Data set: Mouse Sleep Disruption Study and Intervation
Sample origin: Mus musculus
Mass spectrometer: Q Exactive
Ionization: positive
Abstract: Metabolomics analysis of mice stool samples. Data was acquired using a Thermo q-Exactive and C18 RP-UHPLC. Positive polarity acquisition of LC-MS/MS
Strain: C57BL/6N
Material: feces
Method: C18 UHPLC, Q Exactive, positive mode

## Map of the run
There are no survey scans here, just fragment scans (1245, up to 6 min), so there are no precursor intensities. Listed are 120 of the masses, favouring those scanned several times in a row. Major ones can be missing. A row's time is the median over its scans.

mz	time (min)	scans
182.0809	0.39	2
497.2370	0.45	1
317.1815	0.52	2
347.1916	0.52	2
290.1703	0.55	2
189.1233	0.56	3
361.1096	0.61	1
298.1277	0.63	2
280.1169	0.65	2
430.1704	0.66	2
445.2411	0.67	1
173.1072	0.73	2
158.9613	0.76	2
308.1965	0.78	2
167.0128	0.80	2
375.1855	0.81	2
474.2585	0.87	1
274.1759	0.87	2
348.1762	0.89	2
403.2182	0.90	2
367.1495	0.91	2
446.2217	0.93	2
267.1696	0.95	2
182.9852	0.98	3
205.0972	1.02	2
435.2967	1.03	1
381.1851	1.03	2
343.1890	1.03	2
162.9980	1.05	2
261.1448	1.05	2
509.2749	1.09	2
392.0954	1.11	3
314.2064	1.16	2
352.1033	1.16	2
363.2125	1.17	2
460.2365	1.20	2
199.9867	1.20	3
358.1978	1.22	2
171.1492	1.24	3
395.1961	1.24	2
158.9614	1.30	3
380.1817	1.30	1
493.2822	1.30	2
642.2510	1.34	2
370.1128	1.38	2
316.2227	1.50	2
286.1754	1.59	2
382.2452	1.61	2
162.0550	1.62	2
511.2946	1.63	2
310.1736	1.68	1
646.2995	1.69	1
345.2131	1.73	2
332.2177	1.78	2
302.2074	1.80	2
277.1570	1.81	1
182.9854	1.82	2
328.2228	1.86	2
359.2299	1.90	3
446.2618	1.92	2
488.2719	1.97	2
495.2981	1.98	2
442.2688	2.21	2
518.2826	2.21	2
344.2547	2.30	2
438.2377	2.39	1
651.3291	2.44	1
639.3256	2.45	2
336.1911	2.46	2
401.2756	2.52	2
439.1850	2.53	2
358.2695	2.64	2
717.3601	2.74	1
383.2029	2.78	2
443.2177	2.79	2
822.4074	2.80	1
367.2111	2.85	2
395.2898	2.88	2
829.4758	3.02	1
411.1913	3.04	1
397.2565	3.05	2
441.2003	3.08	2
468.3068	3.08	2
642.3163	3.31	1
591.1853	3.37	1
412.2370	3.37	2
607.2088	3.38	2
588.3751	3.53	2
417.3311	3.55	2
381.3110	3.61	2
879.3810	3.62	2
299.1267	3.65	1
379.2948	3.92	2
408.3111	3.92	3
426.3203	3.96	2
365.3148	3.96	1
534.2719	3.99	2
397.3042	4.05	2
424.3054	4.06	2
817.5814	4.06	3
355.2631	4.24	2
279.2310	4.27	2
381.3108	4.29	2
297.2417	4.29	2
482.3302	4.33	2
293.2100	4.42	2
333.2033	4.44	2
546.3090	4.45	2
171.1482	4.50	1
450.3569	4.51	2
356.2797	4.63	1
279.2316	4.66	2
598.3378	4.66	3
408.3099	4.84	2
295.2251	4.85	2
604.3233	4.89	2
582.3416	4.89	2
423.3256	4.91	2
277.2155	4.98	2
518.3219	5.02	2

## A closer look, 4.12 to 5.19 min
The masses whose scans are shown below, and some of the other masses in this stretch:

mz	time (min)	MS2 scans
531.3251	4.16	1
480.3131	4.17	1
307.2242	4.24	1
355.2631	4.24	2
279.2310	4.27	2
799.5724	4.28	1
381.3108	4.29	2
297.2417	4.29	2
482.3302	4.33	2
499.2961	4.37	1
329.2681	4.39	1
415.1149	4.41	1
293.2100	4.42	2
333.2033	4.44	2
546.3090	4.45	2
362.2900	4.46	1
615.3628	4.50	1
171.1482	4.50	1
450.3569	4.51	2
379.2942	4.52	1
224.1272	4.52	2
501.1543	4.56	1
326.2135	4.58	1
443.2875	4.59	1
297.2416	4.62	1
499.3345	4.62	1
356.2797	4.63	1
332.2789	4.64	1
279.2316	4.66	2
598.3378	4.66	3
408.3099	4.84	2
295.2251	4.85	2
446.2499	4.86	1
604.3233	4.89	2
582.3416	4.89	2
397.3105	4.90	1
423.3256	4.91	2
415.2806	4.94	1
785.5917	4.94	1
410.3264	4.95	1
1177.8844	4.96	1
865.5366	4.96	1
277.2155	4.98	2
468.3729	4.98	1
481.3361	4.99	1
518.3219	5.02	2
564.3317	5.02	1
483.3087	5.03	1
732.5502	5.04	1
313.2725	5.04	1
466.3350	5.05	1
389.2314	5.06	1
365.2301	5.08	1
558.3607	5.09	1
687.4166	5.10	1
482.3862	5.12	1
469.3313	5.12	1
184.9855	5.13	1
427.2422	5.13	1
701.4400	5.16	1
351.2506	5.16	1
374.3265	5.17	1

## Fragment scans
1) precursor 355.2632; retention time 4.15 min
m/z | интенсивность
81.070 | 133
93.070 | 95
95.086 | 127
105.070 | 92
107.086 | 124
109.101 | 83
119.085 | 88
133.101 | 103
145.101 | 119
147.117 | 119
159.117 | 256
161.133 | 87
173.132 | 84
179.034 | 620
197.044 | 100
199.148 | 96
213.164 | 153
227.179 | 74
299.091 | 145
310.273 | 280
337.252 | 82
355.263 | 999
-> The ion is C24H35O2+. Class: Steroids and steroid derivatives. May be an in-source fragment.
Peaks: 81.070 C6H9+; 93.070 C7H9+; 95.086 C7H11+; 105.070 C8H9+; 107.086 C8H11+; 109.101 C8H13+; 119.085 C9H11+; 133.101 C10H13+; 145.101 C11H13+; 147.117 C11H15+; 159.117 C12H15+; 161.133 C12H17+; 173.132 C13H17+; 199.148 C15H19+; 213.164 C16H21+; 227.179 C17H23+; 337.252 C24H33O+ (H2O lost); 355.263 C24H35O2+ (precursor)

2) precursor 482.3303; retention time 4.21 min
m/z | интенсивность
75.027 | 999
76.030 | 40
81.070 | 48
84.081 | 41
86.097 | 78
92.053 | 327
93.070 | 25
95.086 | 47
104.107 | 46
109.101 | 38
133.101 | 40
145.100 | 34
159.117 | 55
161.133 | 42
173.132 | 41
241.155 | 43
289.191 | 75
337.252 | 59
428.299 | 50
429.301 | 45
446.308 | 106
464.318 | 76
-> [M+H]+ of C27H47NO4S; best candidate, uncertain: CSCCNC(=O)CCC(C)C1CCC2C3C(O)C(O)C4CC(O)CCC4(C)C3CCC12C. Class: Steroids and steroid derivatives.
Possible structures for C27H47NO4S [M+H]+ (probability): CSCCNC(=O)CCC(C)C1CCC2C3C(O)C(O)C4CC(O)CCC4(C)C3CCC12C, p=0.65; CSCCNC(=O)CCC(C)C1CCC2C3C(O)CC4CC(O)CCC4(C)C3CC(O)C12C, p=0.06; other, p=0.29
Peaks: 75.027 C3H7S+; 81.070 C6H9+; 84.081 C5H10N+; 86.097 C5H12N+; 92.053 C3H10NS+; 95.086 C7H11+; 104.107 C5H14NO+; 133.101 C10H13+; 159.117 C12H15+; 161.133 C12H17+; 173.132 C13H17+; 337.252 C24H33O+; 428.299 C27H42NOS+ (3 H2O lost); 429.301 C24H45O4S+ (C3H3N lost); 446.308 C27H44NO2S+ (2 H2O lost); 464.318 C27H46NO3S+ (H2O lost)

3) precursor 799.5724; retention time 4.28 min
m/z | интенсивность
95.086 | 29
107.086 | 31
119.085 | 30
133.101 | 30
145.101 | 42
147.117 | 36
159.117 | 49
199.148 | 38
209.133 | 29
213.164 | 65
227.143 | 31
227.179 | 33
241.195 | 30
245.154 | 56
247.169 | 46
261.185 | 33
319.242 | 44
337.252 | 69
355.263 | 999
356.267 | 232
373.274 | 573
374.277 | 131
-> The ion is C48H79O9+. Another ion of the same compound would help confirm this.
Peaks: 145.101 C11H13+; 159.117 C12H15+; 213.164 C16H21+; 245.154 C16H21O2+; 247.169 C16H23O2+; 319.242 C24H31+; 337.252 C24H33O+; 355.263 C24H35O2+; 373.274 C24H37O3+

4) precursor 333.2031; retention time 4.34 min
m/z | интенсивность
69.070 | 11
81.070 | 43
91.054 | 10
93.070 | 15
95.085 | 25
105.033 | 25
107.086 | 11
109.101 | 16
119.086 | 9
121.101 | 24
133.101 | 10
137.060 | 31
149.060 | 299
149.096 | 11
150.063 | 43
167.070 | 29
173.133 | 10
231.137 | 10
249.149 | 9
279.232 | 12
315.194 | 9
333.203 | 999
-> Low-mass fragments fit 121.101 C9H13+, 109.101 C8H13+, 95.085 C7H11+, 93.070 C7H9+, 81.070 C6H9+. Ranked ion formulas (unconfirmed): C18H30NaO4+, score 0.43; C15H29N2O6+, score 0.24.

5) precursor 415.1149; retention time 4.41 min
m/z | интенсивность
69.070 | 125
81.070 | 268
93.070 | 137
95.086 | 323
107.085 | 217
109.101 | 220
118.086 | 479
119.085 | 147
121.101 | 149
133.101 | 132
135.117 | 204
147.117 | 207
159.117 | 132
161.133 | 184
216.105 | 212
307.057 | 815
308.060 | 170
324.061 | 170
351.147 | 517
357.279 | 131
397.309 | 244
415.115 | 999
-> Likely formula C23H20O6 ([M+Na]+, ion C23H20NaO6+). Class: Diarylheptanoids. Another ion of the same compound would help confirm this.
Peaks: 69.070 C5H9+; 81.070 C6H9+; 93.070 C7H9+; 95.086 C7H11+; 107.085 C8H11+; 109.101 C8H13+; 119.085 C9H11+; 121.101 C9H13+; 133.101 C10H13+; 147.117 C11H15+; 159.117 C12H15+; 307.057 C16H12NaO5+; 415.115 C23H20NaO6+ (precursor)

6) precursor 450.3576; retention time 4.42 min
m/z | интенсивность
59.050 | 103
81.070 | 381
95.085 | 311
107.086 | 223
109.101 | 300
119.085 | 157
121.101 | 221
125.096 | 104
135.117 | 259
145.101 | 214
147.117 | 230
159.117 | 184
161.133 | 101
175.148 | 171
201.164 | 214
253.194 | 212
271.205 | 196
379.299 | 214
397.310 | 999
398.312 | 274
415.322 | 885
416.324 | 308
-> Likely formula C27H44O4 ([M+NH4]+, ion C27H48NO4+). Class: Steroids and steroid derivatives.
Peaks: 59.050 C3H7O+; 81.070 C6H9+; 95.085 C7H11+; 107.086 C8H11+; 109.101 C8H13+; 119.085 C9H11+; 121.101 C9H13+; 125.096 C8H13O+; 135.117 C10H15+; 145.101 C11H13+; 147.117 C11H15+; 159.117 C12H15+; 161.133 C12H17+; 175.148 C13H19+; 201.164 C15H21+; 379.299 C27H39O+; 397.310 C27H41O2+ (2 H2O + NH3 lost); 415.322 C27H43O3+ (H2O + NH3 lost)

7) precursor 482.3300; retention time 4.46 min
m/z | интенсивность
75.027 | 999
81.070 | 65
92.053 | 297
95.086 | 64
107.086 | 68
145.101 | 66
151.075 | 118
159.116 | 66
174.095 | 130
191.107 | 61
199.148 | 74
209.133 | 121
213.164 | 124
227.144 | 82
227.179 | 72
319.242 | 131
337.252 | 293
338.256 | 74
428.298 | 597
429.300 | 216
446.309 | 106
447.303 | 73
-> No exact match. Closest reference: Met-CA, CSCCC(NC(=O)CCC(C)C1CCC2C3C(O)CC4CC(O)CCC4(C)C3CC(O)C12C)C(=O)O ([M+H]+ 540.3353), shifted by -58.0055 (-C2H2O2). Ion C27H48NO4S+, neutral C27H47NO4S. The link is tentative.
Peaks: 75.027 C3H7S+; 92.053 C3H10NS+; 107.086 C8H11+; 145.101 C11H13+; 159.116 C12H15+; 174.095 C8H16NOS+; 199.148 C15H19+; 209.133 C16H17+; 213.164 C16H21+; 227.144 C16H19O+; 227.179 C17H23+; 319.242 C24H31+; 337.252 C24H33O+; 428.298 C27H42NOS+ (3 H2O lost); 446.309 C27H44NO2S+ (2 H2O lost)

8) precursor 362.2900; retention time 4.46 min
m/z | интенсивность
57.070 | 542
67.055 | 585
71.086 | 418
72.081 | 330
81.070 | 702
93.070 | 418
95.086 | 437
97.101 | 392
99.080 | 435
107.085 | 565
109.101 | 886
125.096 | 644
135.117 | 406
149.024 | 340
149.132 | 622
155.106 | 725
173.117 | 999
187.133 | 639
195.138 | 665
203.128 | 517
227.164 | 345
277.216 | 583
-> The ion is C19H40NO5+. Class: Fatty Acyls.
Peaks: 57.070 C4H9+; 67.055 C5H7+; 71.086 C5H11+; 81.070 C6H9+; 93.070 C7H9+; 95.086 C7H11+; 97.101 C7H13+; 99.080 C6H11O+; 107.085 C8H11+; 109.101 C8H13+; 125.096 C8H13O+; 135.117 C10H15+; 149.132 C11H17+; 155.106 C9H15O2+; 173.117 C9H17O3+; 187.133 C10H19O3+; 195.138 C12H19O2+; 203.128 C10H19O4+; 277.216 C18H29O2+

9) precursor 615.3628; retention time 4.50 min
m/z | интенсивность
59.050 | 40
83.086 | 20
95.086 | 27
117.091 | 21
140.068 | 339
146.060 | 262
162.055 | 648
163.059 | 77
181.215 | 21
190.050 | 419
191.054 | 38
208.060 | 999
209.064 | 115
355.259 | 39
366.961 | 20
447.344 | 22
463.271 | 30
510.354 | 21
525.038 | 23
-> Tentative composition C34H51N2O8+. Class: Steroids and steroid derivatives.
Peaks: 59.050 C3H7O+; 146.060 C9H8NO+; 162.055 C9H8NO2+; 190.050 C10H8NO3+; 208.060 C10H10NO4+

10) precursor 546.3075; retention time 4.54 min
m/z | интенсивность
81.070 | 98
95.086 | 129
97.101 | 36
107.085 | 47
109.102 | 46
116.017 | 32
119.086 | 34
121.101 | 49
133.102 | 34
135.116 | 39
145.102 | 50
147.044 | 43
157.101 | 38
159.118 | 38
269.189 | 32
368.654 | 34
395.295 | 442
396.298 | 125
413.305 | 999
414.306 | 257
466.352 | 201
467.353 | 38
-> Tentative composition C27H48NO8S+. This scan alone may not settle the call.

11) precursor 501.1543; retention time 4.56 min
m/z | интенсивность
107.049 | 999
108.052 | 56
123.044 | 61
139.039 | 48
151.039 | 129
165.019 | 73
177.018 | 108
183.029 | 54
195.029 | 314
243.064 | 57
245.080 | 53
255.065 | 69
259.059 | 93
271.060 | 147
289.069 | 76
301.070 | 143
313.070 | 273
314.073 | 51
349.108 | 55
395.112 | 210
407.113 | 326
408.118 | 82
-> Likely formula C29H24O8 ([M+H]+, ion C29H25O8+). Class: Diarylheptanoids.
Possible structures for C29H24O8 [M+H]+ (probability): gericudranin D, O=C1c2c(O)c(Cc3ccc(O)cc3)c(O)c(Cc3ccc(O)cc3)c2OC(c2ccc(O)cc2)C1O, p=0.13; other, p=0.87
Peaks: 107.049 C7H7O+; 123.044 C7H7O2+; 139.039 C7H7O3+; 151.039 C8H7O3+; 165.019 C8H5O4+; 177.018 C9H5O4+; 183.029 C8H7O5+; 195.029 C9H7O5+; 243.064 C14H11O4+; 245.080 C14H13O4+; 255.065 C15H11O4+; 259.059 C14H11O5+; 271.060 C15H11O5+; 301.070 C16H13O6+; 313.070 C17H13O6+; 349.108 C21H17O5+; 395.112 C22H19O7+; 407.113 C23H19O7+ (C6H6O lost)

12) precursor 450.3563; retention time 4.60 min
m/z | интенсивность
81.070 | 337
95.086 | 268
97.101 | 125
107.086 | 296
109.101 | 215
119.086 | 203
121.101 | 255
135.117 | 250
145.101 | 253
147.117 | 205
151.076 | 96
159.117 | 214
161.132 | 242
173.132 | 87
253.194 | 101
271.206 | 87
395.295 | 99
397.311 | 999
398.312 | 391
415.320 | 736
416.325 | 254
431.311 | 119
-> Likely formula C27H44O4 ([M+NH4]+, ion C27H48NO4+). Class: Steroids and steroid derivatives.
Possible structures for C27H44O4 [M+NH4]+ (probability): 3beta,7alpha-Dihydroxy-5-cholestenoate, CC(CCCC(C)C1CCC2C3C(O)C=C4CC(O)CCC4(C)C3CCC12C)C(=O)O, p=0.17; CC(CCCC(C)C1CCC2C3=CCC4CC(O)CCC4(C)C3CC(O)C21C)C(=O)O (in silico), p=0.03; other, p=0.80
Peaks: 81.070 C6H9+; 95.086 C7H11+; 97.101 C7H13+; 107.086 C8H11+; 109.101 C8H13+; 119.086 C9H11+; 121.101 C9H13+; 135.117 C10H15+; 145.101 C11H13+; 147.117 C11H15+; 151.076 C9H11O2+; 159.117 C12H15+; 161.132 C12H17+; 173.132 C13H17+; 397.311 C27H41O2+ (2 H2O + NH3 lost); 415.320 C27H43O3+ (H2O + NH3 lost)

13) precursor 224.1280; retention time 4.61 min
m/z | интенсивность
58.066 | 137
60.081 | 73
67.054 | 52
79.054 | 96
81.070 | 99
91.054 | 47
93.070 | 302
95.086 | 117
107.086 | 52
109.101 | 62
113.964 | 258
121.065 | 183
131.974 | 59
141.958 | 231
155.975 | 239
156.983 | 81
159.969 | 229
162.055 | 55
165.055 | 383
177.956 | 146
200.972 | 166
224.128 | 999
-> Tentative composition C12H18NO3+.
Peaks: 58.066 C3H8N+; 60.081 C3H10N+; 67.054 C5H7+; 79.054 C6H7+; 81.070 C6H9+; 91.054 C7H7+; 93.070 C7H9+; 95.086 C7H11+; 107.086 C8H11+; 109.101 C8H13+; 121.065 C8H9O+; 162.055 C9H8NO2+; 165.055 C9H9O3+ (C3H9N lost); 224.128 C12H18NO3+ (precursor)

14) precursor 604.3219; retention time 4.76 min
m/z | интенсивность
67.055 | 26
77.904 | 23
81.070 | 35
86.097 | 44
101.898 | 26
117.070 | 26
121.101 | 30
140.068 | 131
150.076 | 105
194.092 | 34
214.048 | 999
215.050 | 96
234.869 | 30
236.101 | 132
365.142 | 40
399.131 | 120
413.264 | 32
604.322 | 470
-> Likely formula C34H47NO7 ([M+Na]+, ion C34H47NNaO7+). This scan alone may not settle the call.
Possible structures for C34H47NO7 [M+Na]+ (probability): CC(CCC(=O)O)C1CCC2C3C(O)CC4CC(OC(=O)CC5C(=O)Nc6ccccc65)CCC4(C)C3CC(O)C12C (in silico), p=0.12; other, p=0.88
Peaks: 86.097 C5H12N+; 140.068 C5H11NNaO2+; 150.076 C5H12NO4+; 214.048 C10H9NNaO3+; 604.322 C34H47NNaO7+ (precursor)

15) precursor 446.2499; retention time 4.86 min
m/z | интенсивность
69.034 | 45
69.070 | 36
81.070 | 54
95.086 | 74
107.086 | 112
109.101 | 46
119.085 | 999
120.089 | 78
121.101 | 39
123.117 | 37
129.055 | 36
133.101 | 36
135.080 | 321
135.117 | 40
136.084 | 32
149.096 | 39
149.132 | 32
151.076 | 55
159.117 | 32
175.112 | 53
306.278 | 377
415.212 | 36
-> Low-mass fragments fit 151.076 C9H11O2+, 119.085 C9H11+, 107.086 C8H11+, 95.086 C7H11+, 81.070 C6H9+.

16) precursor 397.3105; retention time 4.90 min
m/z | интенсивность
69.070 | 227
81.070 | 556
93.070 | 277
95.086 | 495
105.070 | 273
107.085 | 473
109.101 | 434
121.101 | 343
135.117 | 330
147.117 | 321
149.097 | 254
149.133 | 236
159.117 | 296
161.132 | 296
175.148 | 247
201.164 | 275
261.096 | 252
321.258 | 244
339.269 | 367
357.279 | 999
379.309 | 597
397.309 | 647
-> The ion is C27H41O2+.
Peaks: 69.070 C5H9+; 81.070 C6H9+; 93.070 C7H9+; 95.086 C7H11+; 105.070 C8H9+; 107.085 C8H11+; 109.101 C8H13+; 121.101 C9H13+; 135.117 C10H15+; 147.117 C11H15+; 149.097 C10H13O+; 149.133 C11H17+; 159.117 C12H15+; 161.132 C12H17+; 175.148 C13H19+; 201.164 C15H21+; 321.258 C24H33+ (C3H8O2 lost); 339.269 C24H35O+ (C3H6O lost); 357.279 C24H37O2+ (C3H4 lost); 397.309 C27H41O2+ (precursor)

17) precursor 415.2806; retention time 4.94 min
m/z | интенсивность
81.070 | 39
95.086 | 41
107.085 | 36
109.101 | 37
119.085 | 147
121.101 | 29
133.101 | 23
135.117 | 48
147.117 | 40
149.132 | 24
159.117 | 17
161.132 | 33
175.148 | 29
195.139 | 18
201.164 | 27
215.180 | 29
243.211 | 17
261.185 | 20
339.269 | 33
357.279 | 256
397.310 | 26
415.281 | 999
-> Level 3: C24H40O4 | [M+Na]+ | ChenoDeoxyCholic acid or isomer | CC(CCC(=O)O)C1CCC2C3C(O)CC4CC(O)CCC4(C)C3CCC12C Ambiguous: CC(CCC(=O)O)C1CCC2C3CCC4C(O)C(O)CCC4(C)C3CCC12C fits too. Belongs to Lipids and lipid-like molecules > Steroids and steroid derivatives.
Peaks: 95.086 C7H11+; 107.085 C8H11+; 109.101 C8H13+; 119.085 C9H11+; 121.101 C9H13+; 133.101 C10H13+; 135.117 C10H15+; 147.117 C11H15+; 149.132 C11H17+; 159.117 C12H15+; 161.132 C12H17+; 175.148 C13H19+; 195.139 C12H19O2+; 201.164 C15H21+; 215.180 C16H23+; 243.211 C18H27+; 261.185 C17H25O2+; 339.269 C24H35O+; 357.279 C24H37O2+; 415.281 C24H40NaO4+ (precursor)

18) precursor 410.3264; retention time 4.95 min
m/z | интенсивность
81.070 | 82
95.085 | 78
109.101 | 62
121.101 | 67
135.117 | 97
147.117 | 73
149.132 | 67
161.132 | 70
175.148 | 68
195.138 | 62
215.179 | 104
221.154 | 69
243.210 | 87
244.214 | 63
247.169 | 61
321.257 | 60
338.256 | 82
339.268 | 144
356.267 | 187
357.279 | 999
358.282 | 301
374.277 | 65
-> Comes out with scan 17, and the two masses fit one molecule, C24H40O4, as [M+Na]+ there and [M+NH4]+ here. Without that clue: Deoxycholic acid, C24H40O4, [M+NH4]+, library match (level 2). SMILES C12CC(O)C3(C)C(C(C)CCC(=O)O)CCC3C1CCC1CC(O)CCC12C The isomer ChenoDeoxyCholic acid (CC(CCC(=O)O)C1CCC2C3C(O)CC4CC(O)CCC4(C)C3CCC12C) fits about as well. Compound class: Steroids and steroid derivatives.
Peaks: 81.070 C6H9+; 95.085 C7H11+; 109.101 C8H13+; 121.101 C9H13+; 135.117 C10H15+; 147.117 C11H15+; 149.132 C11H17+; 161.132 C12H17+; 175.148 C13H19+; 195.138 C12H19O2+; 215.179 C16H23+; 221.154 C14H21O2+; 321.257 C24H33+; 339.268 C24H35O+; 357.279 C24H37O2+ (2 H2O + NH3 lost)

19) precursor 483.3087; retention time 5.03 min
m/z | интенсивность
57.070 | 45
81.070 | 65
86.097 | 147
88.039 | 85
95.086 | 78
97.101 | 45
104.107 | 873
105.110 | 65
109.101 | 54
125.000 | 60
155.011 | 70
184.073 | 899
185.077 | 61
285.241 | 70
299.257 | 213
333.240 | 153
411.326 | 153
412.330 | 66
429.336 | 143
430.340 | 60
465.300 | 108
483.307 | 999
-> Mass differences fit H2O to 465.300. Low-mass fragments fit 109.101 C8H13+, 104.107 C5H14NO+, 97.101 C7H13+, 95.086 C7H11+, 88.039 C3H6NO2+, 86.097 C5H12N+, 81.070 C6H9+. Possible markers: 104.107 (choline).

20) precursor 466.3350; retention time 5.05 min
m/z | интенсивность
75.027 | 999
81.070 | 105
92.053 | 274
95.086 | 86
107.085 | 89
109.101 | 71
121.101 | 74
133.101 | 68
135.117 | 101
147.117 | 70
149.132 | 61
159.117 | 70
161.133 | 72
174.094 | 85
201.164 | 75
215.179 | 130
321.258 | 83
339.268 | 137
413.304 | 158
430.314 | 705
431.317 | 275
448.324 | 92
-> Likely formula C27H47NO3S ([M+H]+, ion C27H48NO3S+). Class: Steroids and steroid derivatives.
Possible structures for C27H47NO3S [M+H]+ (probability): CSCCNC(=O)CCC(C)C1CCC2C3CCC4CC(O)CCC4(C)C3CC(O)C12C, p=0.16; CSCCNC(=O)CCC(C)C1CCC2C3C(O)CC4CC(O)CCC4(C)C3CCC12C, p=0.11; CSCCNC(=O)CCC(C)C1CCC2C3CC(O)C4CC(O)CCC4(C)C3CCC12C (in silico), p=0.03; other, p=0.70
Peaks: 75.027 C3H7S+; 81.070 C6H9+; 92.053 C3H10NS+; 95.086 C7H11+; 107.085 C8H11+; 109.101 C8H13+; 121.101 C9H13+; 133.101 C10H13+; 135.117 C10H15+; 147.117 C11H15+; 149.132 C11H17+; 159.117 C12H15+; 161.133 C12H17+; 174.094 C8H16NOS+; 201.164 C15H21+; 215.179 C16H23+; 321.258 C24H33+; 339.268 C24H35O+; 430.314 C27H44NOS+ (2 H2O lost); 448.324 C27H46NO2S+ (H2O lost)

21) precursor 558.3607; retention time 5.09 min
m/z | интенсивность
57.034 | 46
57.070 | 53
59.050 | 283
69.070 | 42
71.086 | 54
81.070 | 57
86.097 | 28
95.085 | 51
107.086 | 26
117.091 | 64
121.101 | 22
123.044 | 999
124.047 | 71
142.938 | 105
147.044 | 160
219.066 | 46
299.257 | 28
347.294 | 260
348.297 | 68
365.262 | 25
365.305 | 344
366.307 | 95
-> Likely formula C29H48O9 ([M+NH4]+, ion C29H52NO9+).
Peaks: 57.034 C3H5O+; 57.070 C4H9+; 59.050 C3H7O+; 69.070 C5H9+; 71.086 C5H11+; 81.070 C6H9+; 95.085 C7H11+; 117.091 C6H13O2+; 123.044 C7H7O2+; 147.044 C9H7O2+; 219.066 C12H11O4+; 347.294 C23H39O2+; 365.305 C23H41O3+

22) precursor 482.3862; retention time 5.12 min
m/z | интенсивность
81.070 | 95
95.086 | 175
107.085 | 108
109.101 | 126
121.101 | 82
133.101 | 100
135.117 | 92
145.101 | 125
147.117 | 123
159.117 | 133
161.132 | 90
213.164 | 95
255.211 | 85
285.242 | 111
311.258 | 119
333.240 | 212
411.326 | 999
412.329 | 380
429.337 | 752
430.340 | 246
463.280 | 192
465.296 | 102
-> Likely formula C28H48O5 ([M+NH4]+, ion C28H52NO5+). Class: Steroids and steroid derivatives.
Possible structures for C28H48O5 [M+NH4]+ (probability): CC(CCC(C)C1CCC2C3C(O)CC4CC(O)CCC4(C)C3CC(O)C12C)C(C)C(=O)O, p=0.05; CCC1C(O)C2C3CCC(C(C)CC(C)C(=O)O)C3(C)C(O)CC2C2(C)CCC(O)CC12C, p=0.04; CCC1C2CC(O)CCC2(C)C2CC(O)C3(C)C(C(C)CC(C)C(=O)O)CCC3C2C1(C)O, p=0.03; other, p=0.88
Peaks: 81.070 C6H9+; 95.086 C7H11+; 107.085 C8H11+; 109.101 C8H13+; 121.101 C9H13+; 133.101 C10H13+; 135.117 C10H15+; 145.101 C11H13+; 147.117 C11H15+; 159.117 C12H15+; 161.132 C12H17+; 213.164 C16H21+; 255.211 C19H27+; 285.242 C17H33O3+; 311.258 C19H35O3+; 411.326 C28H43O2+; 429.337 C28H45O3+ (2 H2O + NH3 lost)

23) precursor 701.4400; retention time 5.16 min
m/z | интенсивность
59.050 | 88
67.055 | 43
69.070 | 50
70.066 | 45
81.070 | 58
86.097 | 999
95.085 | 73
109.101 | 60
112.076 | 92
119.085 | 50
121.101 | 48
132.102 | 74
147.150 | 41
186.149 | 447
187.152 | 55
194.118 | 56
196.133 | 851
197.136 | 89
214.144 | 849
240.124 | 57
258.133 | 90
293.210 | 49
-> Low-mass fragments fit 109.101 C8H13+, 95.085 C7H11+, 86.097 C5H12N+, 81.070 C6H9+, 69.070 C5H9+, 59.050 C3H7O+. Possible markers: 86.097 (leucine or isoleucine immonium).

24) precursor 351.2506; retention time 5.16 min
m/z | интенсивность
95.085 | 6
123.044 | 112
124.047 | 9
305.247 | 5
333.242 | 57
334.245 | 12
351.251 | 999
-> Tentative composition C21H35O4+. This scan alone may not settle the call.
Peaks: 95.085 C7H11+; 123.044 C7H7O2+; 305.247 C20H33O2+ (CH2O2 lost); 333.242 C21H33O3+ (H2O lost); 351.251 C21H35O4+ (precursor)

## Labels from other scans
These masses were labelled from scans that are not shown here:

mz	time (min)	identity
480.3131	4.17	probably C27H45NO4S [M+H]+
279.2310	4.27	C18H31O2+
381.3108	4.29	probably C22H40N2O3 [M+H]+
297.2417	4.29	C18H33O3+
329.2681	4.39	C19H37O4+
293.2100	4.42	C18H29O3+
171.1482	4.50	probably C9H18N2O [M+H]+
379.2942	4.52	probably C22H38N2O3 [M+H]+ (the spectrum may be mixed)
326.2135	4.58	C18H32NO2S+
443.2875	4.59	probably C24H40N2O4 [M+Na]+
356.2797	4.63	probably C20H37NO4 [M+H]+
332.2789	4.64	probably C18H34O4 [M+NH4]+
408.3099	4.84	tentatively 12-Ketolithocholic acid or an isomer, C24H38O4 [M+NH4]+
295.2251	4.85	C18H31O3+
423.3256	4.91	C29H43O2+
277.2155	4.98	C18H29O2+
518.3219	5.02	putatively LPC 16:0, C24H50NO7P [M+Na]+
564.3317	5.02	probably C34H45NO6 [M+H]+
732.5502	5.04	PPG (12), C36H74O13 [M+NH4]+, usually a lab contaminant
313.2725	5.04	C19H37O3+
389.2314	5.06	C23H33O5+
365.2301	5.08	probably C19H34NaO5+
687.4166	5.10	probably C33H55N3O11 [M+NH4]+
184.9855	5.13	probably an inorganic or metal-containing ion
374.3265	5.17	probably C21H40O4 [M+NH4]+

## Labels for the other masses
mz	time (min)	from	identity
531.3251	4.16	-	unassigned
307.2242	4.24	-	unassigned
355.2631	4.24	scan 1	C24H35O2+
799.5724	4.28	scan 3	probably C48H79O9+
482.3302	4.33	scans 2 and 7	tentatively CSCCNC(=O)CCC(C)C1CCC2C3C(O)C(O)C4CC(O)CCC4(C)C3CCC12C, C27H47NO4S [M+H]+
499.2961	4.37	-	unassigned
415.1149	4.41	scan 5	probably C23H20O6 [M+Na]+
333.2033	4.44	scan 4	unassigned
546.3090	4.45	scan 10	tentatively C27H48NO8S+
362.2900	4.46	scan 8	C19H40NO5+
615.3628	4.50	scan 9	tentatively C34H51N2O8+
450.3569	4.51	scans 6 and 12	probably C27H44O4 [M+NH4]+
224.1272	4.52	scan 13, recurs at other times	tentatively C12H18NO3+ (perhaps background, or a peak's tail)
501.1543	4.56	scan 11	probably C29H24O8 [M+H]+
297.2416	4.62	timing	probably [M+H-H2O]+ of the molecule that gives 332.2789 (C18H34O4)
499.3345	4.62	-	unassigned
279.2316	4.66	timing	probably [M+H-2H2O]+ of the molecule that gives 332.2789 (C18H34O4)
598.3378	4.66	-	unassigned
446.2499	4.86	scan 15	unassigned
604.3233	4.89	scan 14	probably C34H47NO7 [M+Na]+
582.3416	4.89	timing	probably [M+H]+ of the molecule that gives 604.3233 (C34H47NO7)
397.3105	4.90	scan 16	C27H41O2+
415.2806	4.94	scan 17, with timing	tentatively ChenoDeoxyCholic acid or an isomer, C24H40O4 [M+Na]+, though it may just be [M+Na]+ of the molecule that gives 410.3264 (putatively Deoxycholic acid or an isomer)
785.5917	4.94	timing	probably [2M+H]+ of the molecule that gives 410.3264 (putatively Deoxycholic acid or an isomer)
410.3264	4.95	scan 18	putatively Deoxycholic acid or an isomer, C24H40O4 [M+NH4]+
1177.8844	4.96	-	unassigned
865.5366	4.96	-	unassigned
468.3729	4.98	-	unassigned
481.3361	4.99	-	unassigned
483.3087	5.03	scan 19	unassigned
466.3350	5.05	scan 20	probably C27H47NO3S [M+H]+
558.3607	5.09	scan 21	probably C29H48O9 [M+NH4]+
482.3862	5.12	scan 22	probably C28H48O5 [M+NH4]+
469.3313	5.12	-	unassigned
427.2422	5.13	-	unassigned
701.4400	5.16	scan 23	unassigned
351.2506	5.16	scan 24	tentatively C21H35O4+

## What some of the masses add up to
- At 4.64 min, 3 masses probably come from one molecule, C18H34O4: 332.2789 [M+NH4]+, 297.2416 [M+H-H2O]+ and 279.2316 [M+H-2H2O]+.
- At 4.89 min, 2 masses probably come from one molecule, C34H47NO7: 604.3233 [M+Na]+ and 582.3416 [M+H]+.
- At 4.95 min, 2 masses probably come from one molecule, putatively Deoxycholic acid or an isomer (C24H40O4): 410.3264 [M+NH4]+ and 785.5917 [2M+H]+.